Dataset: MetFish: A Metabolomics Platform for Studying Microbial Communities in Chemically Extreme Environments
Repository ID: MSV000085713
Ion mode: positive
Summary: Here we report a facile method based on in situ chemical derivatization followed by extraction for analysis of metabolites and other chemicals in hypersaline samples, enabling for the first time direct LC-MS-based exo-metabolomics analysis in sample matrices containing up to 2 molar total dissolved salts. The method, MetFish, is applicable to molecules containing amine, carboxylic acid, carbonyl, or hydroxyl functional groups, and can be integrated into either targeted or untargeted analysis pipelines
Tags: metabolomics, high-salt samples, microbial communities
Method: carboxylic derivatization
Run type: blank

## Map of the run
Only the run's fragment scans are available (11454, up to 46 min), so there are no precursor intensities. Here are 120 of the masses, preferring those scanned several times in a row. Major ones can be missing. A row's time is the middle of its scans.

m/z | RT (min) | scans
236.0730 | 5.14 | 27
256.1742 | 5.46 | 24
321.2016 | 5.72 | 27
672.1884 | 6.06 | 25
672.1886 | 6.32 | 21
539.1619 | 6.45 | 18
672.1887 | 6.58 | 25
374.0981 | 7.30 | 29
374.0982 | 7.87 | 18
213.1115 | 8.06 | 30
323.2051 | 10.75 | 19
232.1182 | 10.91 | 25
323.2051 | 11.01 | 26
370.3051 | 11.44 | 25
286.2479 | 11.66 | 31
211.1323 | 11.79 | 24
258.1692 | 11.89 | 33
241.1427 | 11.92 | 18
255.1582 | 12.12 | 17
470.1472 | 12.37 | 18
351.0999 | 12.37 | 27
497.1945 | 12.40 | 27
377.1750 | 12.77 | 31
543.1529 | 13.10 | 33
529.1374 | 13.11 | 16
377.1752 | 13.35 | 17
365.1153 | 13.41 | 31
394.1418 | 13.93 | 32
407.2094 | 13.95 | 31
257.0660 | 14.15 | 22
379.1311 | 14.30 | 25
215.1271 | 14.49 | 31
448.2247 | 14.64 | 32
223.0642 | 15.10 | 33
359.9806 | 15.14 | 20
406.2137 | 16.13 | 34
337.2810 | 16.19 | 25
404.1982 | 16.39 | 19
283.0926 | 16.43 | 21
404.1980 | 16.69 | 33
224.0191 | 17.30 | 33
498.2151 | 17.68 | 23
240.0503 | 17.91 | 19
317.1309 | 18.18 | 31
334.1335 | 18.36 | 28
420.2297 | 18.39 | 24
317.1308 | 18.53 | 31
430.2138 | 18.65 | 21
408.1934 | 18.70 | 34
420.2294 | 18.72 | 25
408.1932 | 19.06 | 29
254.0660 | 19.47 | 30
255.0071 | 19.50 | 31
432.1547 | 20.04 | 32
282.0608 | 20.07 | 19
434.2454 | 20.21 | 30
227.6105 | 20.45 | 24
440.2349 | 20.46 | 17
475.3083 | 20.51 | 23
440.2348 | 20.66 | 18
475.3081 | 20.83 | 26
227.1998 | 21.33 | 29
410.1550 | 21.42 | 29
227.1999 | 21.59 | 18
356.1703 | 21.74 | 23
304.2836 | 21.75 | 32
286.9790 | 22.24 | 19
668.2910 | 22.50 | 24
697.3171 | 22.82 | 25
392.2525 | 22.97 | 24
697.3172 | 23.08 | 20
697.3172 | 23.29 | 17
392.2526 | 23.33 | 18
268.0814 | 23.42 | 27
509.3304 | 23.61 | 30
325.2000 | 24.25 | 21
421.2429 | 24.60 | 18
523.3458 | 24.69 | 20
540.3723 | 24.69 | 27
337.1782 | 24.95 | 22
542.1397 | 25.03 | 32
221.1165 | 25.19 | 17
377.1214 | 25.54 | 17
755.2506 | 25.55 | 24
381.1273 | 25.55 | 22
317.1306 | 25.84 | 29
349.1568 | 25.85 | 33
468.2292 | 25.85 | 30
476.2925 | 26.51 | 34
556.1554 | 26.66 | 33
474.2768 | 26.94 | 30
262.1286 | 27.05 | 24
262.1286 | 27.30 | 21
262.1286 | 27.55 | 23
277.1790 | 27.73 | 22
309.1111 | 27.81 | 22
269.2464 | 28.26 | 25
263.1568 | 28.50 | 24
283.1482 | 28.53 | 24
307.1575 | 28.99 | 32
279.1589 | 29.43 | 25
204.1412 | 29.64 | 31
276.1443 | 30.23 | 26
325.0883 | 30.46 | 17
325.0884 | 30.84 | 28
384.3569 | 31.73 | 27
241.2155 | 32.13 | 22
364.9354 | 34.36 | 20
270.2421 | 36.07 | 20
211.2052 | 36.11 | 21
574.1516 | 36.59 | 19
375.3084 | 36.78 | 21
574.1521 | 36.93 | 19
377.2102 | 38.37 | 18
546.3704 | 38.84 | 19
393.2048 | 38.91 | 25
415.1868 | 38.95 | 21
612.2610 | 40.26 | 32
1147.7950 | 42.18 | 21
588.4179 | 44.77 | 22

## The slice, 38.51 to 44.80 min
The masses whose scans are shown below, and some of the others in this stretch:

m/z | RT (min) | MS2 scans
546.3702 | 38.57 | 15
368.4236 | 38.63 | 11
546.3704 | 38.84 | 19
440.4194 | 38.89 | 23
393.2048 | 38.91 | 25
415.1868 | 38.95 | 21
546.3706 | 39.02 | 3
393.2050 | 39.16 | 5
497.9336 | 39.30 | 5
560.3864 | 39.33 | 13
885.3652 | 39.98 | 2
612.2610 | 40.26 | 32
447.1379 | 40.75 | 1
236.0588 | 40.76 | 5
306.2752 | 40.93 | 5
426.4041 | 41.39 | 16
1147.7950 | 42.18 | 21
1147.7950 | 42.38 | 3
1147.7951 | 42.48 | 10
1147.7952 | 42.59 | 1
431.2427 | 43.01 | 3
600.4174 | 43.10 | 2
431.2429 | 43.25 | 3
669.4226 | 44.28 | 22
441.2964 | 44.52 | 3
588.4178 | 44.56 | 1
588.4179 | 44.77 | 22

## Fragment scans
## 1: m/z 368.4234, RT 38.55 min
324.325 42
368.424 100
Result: Tentative composition C25H54N+. This scan alone may not settle the call.

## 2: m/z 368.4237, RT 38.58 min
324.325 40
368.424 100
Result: Tentative composition C25H54N+. This scan alone may not settle the call.

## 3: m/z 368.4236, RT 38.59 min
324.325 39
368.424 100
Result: Tentative composition C25H54N+. This scan alone may not settle the call.

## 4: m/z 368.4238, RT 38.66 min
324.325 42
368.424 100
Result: Tentative composition C25H54N+. This scan alone may not settle the call.

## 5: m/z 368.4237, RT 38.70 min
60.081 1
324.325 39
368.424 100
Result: Tentative composition C25H54N+.

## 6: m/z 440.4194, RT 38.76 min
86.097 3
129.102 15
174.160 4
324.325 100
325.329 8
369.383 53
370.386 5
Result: Ranked ion formulas (unconfirmed): C26H54N3O2+ 0.82. Top candidate: [M+H]+ of C26H53N3O2. Under C26H54N3O2+: fragment formulas: 369.383 C23H49N2O+, 324.325 C21H42NO+, 129.102 C6H13N2O+.

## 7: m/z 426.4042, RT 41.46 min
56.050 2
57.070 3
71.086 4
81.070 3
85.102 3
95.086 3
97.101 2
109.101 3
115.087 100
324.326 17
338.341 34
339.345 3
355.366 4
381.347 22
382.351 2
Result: Losses from the precursor: C2H7N to 381.347. Ranked ion formulas (unconfirmed): C25H52N3O2+ 0.51. Top candidate: [M+H]+ of C25H51N3O2. Under C25H52N3O2+: fragments: 381.347 C23H45N2O2+, 338.341 C22H44NO+, 324.326 C21H42NO+, 115.087 C5H11N2O+, 71.086 C5H11+.

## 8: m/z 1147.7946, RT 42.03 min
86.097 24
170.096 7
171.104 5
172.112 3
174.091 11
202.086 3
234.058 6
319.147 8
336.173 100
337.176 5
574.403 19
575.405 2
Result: The ion is C66H111N6O6S2+.
Annotated peaks:
- 86.097 C5H12N+
- 170.096 C12H12N+
- 174.091 C11H12NO+
- 234.058 C12H12NO2S+
Candidates for C33H55N3O3S [2M+H]+, with the chance of each:
- CCCCCCCCCCCCCCCC(=O)NCCCCCNS(=O)(=O)c1cccc2c(N(C)C)cccc12 (in silico) (20%)
- not listed (80%)

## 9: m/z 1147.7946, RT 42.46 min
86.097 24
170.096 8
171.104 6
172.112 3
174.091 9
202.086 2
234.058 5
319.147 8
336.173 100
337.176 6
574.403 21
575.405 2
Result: The ion is C66H111N6O6S2+.
Annotated peaks:
- 86.097 C5H12N+
- 170.096 C12H12N+
- 174.091 C11H12NO+
- 234.058 C12H12NO2S+
Candidates for C33H55N3O3S [2M+H]+, with the chance of each:
- CCCCCCCCCCCCCCCC(=O)NCCCCCNS(=O)(=O)c1cccc2c(N(C)C)cccc12 (in silico) (20%)
- not listed (80%)

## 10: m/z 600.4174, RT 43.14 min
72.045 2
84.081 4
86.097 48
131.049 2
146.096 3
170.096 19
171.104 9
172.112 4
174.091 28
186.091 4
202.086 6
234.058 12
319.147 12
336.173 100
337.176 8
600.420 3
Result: Ion C35H58N3O3S+, likely [M+H]+ of C35H57N3O3S; structure open.
Annotated peaks:
- 84.081 C5H10N+
- 86.097 C5H12N+
- 170.096 C12H12N+
- 174.091 C11H12NO+
- 202.086 C12H12NO2+
- 234.058 C12H12NO2S+
- 336.173 C17H26N3O2S+
- 600.420 C35H58N3O3S+ (precursor)
Candidates for C35H57N3O3S [M+H]+, with the chance of each:
- CCCCCCCCC=CCCCCCCCC(=O)NCCCCCNS(=O)(=O)c1cccc2c(N(C)C)cccc12 (in silico) (19%)
- not listed (81%)

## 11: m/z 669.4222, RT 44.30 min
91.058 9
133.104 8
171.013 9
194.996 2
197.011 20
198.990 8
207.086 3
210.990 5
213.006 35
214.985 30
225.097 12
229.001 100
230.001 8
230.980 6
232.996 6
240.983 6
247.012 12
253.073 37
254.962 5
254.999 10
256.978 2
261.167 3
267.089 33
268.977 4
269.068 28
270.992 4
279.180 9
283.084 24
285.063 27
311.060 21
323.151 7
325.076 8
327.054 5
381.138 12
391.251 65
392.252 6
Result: Ranked ion formulas (unconfirmed): C33H65O11S+ 0.19.

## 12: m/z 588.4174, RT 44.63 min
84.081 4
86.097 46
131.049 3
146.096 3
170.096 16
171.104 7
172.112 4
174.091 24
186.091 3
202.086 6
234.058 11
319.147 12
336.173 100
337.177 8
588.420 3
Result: Ion C34H58N3O3S+, likely [M+H]+ of C34H57N3O3S; structure open.
Annotated peaks:
- 84.081 C5H10N+
- 86.097 C5H12N+
- 170.096 C12H12N+
- 174.091 C11H12NO+
- 202.086 C12H12NO2+
- 234.058 C12H12NO2S+
- 336.173 C17H26N3O2S+
- 588.420 C34H58N3O3S+ (precursor)
Candidates for C34H57N3O3S [M+H]+, with the chance of each:
- CCCCCCCCCCCCCCCCC(=O)NCCCCCNS(=O)(=O)c1cccc2c(N(C)C)cccc12 (in silico) (22%)
- not listed (78%)

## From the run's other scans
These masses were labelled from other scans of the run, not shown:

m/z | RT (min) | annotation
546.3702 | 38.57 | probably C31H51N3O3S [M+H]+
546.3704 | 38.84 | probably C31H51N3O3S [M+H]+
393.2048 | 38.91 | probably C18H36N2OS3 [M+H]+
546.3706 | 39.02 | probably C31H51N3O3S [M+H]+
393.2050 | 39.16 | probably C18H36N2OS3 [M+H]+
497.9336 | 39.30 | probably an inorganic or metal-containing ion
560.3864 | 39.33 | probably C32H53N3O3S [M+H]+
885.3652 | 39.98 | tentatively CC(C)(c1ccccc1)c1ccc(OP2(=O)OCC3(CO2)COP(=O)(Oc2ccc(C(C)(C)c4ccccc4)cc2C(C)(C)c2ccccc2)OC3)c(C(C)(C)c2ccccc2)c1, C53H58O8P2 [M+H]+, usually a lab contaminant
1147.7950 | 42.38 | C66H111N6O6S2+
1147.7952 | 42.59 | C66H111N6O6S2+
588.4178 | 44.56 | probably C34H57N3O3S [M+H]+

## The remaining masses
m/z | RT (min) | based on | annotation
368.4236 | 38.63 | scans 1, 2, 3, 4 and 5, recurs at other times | tentatively C25H54N+ (perhaps background, or a peak's tail)
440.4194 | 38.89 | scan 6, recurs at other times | no label (perhaps background, or a peak's tail)
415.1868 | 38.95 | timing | probably [M+Na]+ of the molecule that gives 393.2048 (C18H36N2OS3)
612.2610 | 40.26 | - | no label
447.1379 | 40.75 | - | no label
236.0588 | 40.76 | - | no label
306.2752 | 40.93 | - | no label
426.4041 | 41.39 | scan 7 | no label
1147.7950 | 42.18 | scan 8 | C66H111N6O6S2+
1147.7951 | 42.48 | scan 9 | C66H111N6O6S2+
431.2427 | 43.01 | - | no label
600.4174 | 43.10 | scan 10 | probably C35H57N3O3S [M+H]+
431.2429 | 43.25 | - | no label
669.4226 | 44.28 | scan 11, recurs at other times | no label (perhaps background, or a peak's tail)
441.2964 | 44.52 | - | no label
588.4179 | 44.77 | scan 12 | probably C34H57N3O3S [M+H]+

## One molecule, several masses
- At 38.91 min, 2 masses probably come from one molecule, C18H36N2OS3: 393.2048 [M+H]+ and 415.1868 [M+Na]+.